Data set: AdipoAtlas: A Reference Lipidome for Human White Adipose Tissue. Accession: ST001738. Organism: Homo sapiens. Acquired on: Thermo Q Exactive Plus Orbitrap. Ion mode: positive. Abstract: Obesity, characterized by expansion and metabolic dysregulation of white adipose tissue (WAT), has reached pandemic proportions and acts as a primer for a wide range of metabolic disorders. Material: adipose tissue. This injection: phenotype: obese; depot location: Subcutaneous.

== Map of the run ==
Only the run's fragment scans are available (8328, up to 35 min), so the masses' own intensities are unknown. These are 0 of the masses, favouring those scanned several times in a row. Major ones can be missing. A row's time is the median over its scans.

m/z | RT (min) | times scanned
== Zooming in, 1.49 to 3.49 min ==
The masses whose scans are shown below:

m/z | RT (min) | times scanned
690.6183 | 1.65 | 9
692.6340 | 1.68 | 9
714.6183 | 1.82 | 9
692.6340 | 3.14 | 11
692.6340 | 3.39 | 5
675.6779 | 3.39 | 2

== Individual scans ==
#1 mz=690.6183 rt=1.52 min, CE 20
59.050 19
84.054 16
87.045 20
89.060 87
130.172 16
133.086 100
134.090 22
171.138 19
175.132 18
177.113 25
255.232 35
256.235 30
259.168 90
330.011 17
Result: Best ion formula, uncertain: C47H80NO2+. A better scan would help confirm this.
Structure candidates for C47H76O2 [M+NH4]+, most likely first: CCC=CCC=CCC=CCC=CCCCCCC(=O)OC1CCC2(C)C(=CCC3C2CCC2(C)C(C(C)CCC(C)C(C)C)CCC32)C1, p=0.23; SE 29:1/18:4, CCC=CCC=CCC=CCC=CCCCCC(=O)OC1CCC2(C)C(=CCC3C2CCC2(C)C(C(C)CCC(CC)C(C)C)CCC32)C1, p=0.08; something else, p=0.69

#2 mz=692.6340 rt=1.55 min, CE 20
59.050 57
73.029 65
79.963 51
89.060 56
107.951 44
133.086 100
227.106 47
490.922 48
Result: Best ion formula, uncertain: C47H82NO2+. A better scan would help confirm this. Some main peaks are unassigned, so the spectrum may be mixed.

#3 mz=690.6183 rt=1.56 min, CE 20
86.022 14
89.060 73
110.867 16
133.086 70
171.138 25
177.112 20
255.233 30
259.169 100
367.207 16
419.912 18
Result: Best ion formula, uncertain: C47H80NO2+. A better scan would help confirm this.
Structure candidates for C47H76O2 [M+NH4]+, most likely first: CCC=CCC=CCC=CCC=CCCCCCC(=O)OC1CCC2(C)C(=CCC3C2CCC2(C)C(C(C)CCC(C)C(C)C)CCC32)C1, p=0.23; SE 29:1/18:4, CCC=CCC=CCC=CCC=CCCCCC(=O)OC1CCC2(C)C(=CCC3C2CCC2(C)C(C(C)CCC(CC)C(C)C)CCC32)C1, p=0.08; something else, p=0.69

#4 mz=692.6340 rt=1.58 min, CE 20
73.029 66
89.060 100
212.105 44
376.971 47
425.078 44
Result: Best ion formula, uncertain: C47H82NO2+. A better scan would help confirm this.

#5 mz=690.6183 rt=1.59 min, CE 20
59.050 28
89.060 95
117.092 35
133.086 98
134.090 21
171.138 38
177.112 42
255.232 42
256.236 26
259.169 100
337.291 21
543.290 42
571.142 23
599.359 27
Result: Best ion formula, uncertain: C47H80NO2+. A better scan would help confirm this.
Structure candidates for C47H76O2 [M+NH4]+, most likely first: CCC=CCC=CCC=CCC=CCCCCCC(=O)OC1CCC2(C)C(=CCC3C2CCC2(C)C(C(C)CCC(C)C(C)C)CCC32)C1, p=0.23; SE 29:1/18:4, CCC=CCC=CCC=CCC=CCCCCC(=O)OC1CCC2(C)C(=CCC3C2CCC2(C)C(C(C)CCC(CC)C(C)C)CCC32)C1, p=0.08; something else, p=0.69

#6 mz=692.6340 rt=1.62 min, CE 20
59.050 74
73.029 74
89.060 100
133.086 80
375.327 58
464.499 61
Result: Best ion formula, uncertain: C47H82NO2+.
Structure candidates for C47H78O2 [M+NH4]+, most likely first: CCCCCC=CCC=CCC=CCC=CCCCC(=O)OC1CCC2(C)C(CCC3C2CCC2(C)C(C(C)CCCC(C)C)CCC32)C1, p=0.09; CCC=CCC=CCC=CCCCCCCCCC(=O)OC1CCC2(C)C(=CCC3C2CCC2(C)C(C(C)CCC(C)C(C)C)CCC32)C1, p=0.07; CCCCCC=CCC=CCC=CCCCCC(=O)OC1CCC2(C)C(=CCC3C2CCC2(C)C(C(C)CCC(CC)C(C)C)CCC32)C1, p=0.05; something else, p=0.79

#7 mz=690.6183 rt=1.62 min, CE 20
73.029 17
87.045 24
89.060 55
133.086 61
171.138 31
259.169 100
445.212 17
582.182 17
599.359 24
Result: Best ion formula, uncertain: C47H80NO2+.

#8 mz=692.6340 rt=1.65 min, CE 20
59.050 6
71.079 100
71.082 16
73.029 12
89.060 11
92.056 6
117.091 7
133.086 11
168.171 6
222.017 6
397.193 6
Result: Best ion formula, uncertain: C47H82NO2+. A better scan would help confirm this. Some main peaks are unassigned, so the spectrum may be mixed.

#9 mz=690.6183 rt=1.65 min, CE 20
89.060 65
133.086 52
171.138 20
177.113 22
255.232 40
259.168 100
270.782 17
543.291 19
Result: Best ion formula, uncertain: C47H80NO2+. A better scan would help confirm this.
Structure candidates for C47H76O2 [M+NH4]+, most likely first: CCC=CCC=CCC=CCC=CCCCCCC(=O)OC1CCC2(C)C(=CCC3C2CCC2(C)C(C(C)CCC(C)C(C)C)CCC32)C1, p=0.23; SE 29:1/18:4, CCC=CCC=CCC=CCC=CCCCCC(=O)OC1CCC2(C)C(=CCC3C2CCC2(C)C(C(C)CCC(CC)C(C)C)CCC32)C1, p=0.08; something else, p=0.69

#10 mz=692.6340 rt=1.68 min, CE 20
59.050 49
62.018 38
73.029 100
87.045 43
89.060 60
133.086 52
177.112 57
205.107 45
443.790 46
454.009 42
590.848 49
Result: Best ion formula, uncertain: C47H82NO2+. Some main peaks are unassigned, so the spectrum may be mixed.

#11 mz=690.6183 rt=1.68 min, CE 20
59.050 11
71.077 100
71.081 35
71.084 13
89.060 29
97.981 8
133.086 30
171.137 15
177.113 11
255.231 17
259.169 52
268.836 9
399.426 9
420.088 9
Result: Best ion formula, uncertain: C47H80NO2+. A better scan would help confirm this. Some main peaks are unassigned, so the spectrum may be mixed.

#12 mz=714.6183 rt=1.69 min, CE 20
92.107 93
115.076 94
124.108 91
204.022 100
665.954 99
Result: Best ion formula, uncertain: C47H81NNaO2+. This ion alone may not settle the call.

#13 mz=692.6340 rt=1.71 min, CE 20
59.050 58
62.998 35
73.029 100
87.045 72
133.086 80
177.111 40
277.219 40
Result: Best ion formula, uncertain: C47H82NO2+. A better scan would help confirm this.

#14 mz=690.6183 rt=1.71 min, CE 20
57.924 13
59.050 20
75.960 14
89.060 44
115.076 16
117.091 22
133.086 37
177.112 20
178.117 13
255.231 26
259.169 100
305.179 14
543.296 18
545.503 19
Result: Best ion formula, uncertain: C47H80NO2+. A better scan would help confirm this.
Structure candidates for C47H76O2 [M+NH4]+, most likely first: CCC=CCC=CCC=CCC=CCCCCCC(=O)OC1CCC2(C)C(=CCC3C2CCC2(C)C(C(C)CCC(C)C(C)C)CCC32)C1, p=0.23; SE 29:1/18:4, CCC=CCC=CCC=CCC=CCCCCC(=O)OC1CCC2(C)C(=CCC3C2CCC2(C)C(C(C)CCC(CC)C(C)C)CCC32)C1, p=0.08; something else, p=0.69

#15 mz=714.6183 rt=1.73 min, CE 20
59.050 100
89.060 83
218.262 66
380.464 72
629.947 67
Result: Best ion formula, uncertain: C47H81NNaO2+. This ion alone may not settle the call. Some main peaks are unassigned, so the spectrum may be mixed.

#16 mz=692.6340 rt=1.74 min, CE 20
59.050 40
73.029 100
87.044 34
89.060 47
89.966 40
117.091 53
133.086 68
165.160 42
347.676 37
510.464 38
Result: Best ion formula, uncertain: C47H82NO2+. A better scan would help confirm this.

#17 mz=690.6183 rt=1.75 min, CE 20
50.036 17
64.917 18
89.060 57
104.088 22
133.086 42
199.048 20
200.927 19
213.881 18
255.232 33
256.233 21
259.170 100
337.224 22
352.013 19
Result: Best ion formula, uncertain: C47H80NO2+. A better scan would help confirm this.

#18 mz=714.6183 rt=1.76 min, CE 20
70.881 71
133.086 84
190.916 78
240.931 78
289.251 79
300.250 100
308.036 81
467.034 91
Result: Best ion formula, uncertain: C47H81NNaO2+. This ion alone may not settle the call. Some main peaks are unassigned, so the spectrum may be mixed.

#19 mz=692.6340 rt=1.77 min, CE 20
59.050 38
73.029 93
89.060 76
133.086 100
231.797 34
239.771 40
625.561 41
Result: Best ion formula, uncertain: C47H82NO2+.

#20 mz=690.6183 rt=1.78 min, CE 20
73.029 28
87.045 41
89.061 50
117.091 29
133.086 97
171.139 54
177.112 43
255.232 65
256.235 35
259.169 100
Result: Best ion formula, uncertain: C47H80NO2+. A better scan would help confirm this.
Structure candidates for C47H76O2 [M+NH4]+, most likely first: CCC=CCC=CCC=CCC=CCCCCCC(=O)OC1CCC2(C)C(=CCC3C2CCC2(C)C(C(C)CCC(C)C(C)C)CCC32)C1, p=0.23; SE 29:1/18:4, CCC=CCC=CCC=CCC=CCCCCC(=O)OC1CCC2(C)C(=CCC3C2CCC2(C)C(C(C)CCC(CC)C(C)C)CCC32)C1, p=0.08; something else, p=0.69

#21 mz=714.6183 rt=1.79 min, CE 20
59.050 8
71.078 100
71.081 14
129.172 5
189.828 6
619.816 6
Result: Best ion formula, uncertain: C47H81NNaO2+. This ion alone may not settle the call. Some main peaks are unassigned, so the spectrum may be mixed.

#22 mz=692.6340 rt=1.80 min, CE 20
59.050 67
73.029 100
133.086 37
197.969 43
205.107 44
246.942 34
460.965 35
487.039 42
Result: Best ion formula, uncertain: C47H82NO2+. A better scan would help confirm this. Some main peaks are unassigned, so the spectrum may be mixed.

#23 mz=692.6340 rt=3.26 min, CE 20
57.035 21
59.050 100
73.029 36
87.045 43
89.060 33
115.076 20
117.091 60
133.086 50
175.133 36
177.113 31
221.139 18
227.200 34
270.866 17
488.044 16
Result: Best ion formula, uncertain: C47H82NO2+.
Structure candidates for C47H78O2 [M+NH4]+, most likely first: CCCCCC=CCC=CCC=CCCCCC(=O)OC1CCC2(C)C(=CCC3C2CCC2(C)C(C(C)CCC(CC)C(C)C)CCC32)C1, p=0.06; CCCCCC=CCC=CCC=CCC=CCCCC(=O)OC1CCC2(C)C(CCC3C2CCC2(C)C(C(C)CCCC(C)C)CCC32)C1, p=0.05; something else, p=0.89

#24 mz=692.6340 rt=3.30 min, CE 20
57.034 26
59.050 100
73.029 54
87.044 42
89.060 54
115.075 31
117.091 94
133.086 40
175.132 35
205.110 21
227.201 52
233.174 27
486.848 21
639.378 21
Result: Best ion formula, uncertain: C47H82NO2+. A better scan would help confirm this.

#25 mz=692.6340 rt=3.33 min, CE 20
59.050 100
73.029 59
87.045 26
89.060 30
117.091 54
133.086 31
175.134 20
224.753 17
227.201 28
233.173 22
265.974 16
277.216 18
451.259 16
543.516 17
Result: Best ion formula, uncertain: C47H82NO2+.
Structure candidates for C47H78O2 [M+NH4]+, most likely first: CCCCCC=CCC=CCC=CCCCCC(=O)OC1CCC2(C)C(=CCC3C2CCC2(C)C(C(C)CCC(CC)C(C)C)CCC32)C1, p=0.06; CCCCCC=CCC=CCC=CCC=CCCCC(=O)OC1CCC2(C)C(CCC3C2CCC2(C)C(C(C)CCCC(C)C)CCC32)C1, p=0.05; something else, p=0.89

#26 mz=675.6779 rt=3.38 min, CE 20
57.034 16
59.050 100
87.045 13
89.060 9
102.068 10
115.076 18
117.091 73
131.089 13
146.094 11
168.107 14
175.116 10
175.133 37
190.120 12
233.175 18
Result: Best ion formula, uncertain: C44H87N2O2+. The call may need more than this one scan.

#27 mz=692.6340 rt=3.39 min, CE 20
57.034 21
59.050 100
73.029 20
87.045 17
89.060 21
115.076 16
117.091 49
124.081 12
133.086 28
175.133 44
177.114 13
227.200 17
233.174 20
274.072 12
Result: Best ion formula, uncertain: C47H82NO2+.
Structure candidates for C47H78O2 [M+NH4]+, most likely first: CCCCCC=CCC=CCC=CCCCCC(=O)OC1CCC2(C)C(=CCC3C2CCC2(C)C(C(C)CCC(CC)C(C)C)CCC32)C1, p=0.06; CCCCCC=CCC=CCC=CCC=CCCCC(=O)OC1CCC2(C)C(CCC3C2CCC2(C)C(C(C)CCCC(C)C)CCC32)C1, p=0.05; something else, p=0.89

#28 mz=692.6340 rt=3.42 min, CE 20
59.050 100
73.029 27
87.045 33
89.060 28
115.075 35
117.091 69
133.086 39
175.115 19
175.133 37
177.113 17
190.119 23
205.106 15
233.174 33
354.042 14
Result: Best ion formula, uncertain: C47H82NO2+.
Structure candidates for C47H78O2 [M+NH4]+, most likely first: CCCCCC=CCC=CCC=CCCCCC(=O)OC1CCC2(C)C(=CCC3C2CCC2(C)C(C(C)CCC(CC)C(C)C)CCC32)C1, p=0.06; CCCCCC=CCC=CCC=CCC=CCCCC(=O)OC1CCC2(C)C(CCC3C2CCC2(C)C(C(C)CCCC(C)C)CCC32)C1, p=0.05; something else, p=0.89

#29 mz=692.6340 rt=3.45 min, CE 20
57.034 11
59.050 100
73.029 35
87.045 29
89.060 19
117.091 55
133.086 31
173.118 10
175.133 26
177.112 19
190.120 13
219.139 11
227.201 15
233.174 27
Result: Best ion formula, uncertain: C47H82NO2+.
Structure candidates for C47H78O2 [M+NH4]+, most likely first: CCCCCC=CCC=CCC=CCCCCC(=O)OC1CCC2(C)C(=CCC3C2CCC2(C)C(C(C)CCC(CC)C(C)C)CCC32)C1, p=0.06; CCCCCC=CCC=CCC=CCC=CCCCC(=O)OC1CCC2(C)C(CCC3C2CCC2(C)C(C(C)CCCC(C)C)CCC32)C1, p=0.05; something else, p=0.89

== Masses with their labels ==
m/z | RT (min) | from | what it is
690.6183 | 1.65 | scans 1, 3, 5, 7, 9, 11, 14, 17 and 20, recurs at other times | tentatively C47H80NO2+ (perhaps background, or a peak's tail)
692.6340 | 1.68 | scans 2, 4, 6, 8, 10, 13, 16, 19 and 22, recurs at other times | tentatively C47H82NO2+ (the spectrum may be mixed) (perhaps background, or a peak's tail)
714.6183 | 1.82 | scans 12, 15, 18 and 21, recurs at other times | tentatively C47H81NNaO2+ (perhaps background, or a peak's tail)
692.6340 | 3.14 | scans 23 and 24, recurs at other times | tentatively C47H82NO2+ (perhaps background, or a peak's tail)
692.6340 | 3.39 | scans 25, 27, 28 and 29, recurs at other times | tentatively C47H82NO2+ (perhaps background, or a peak's tail)
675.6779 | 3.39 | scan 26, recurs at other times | tentatively C44H87N2O2+ (perhaps background, or a peak's tail)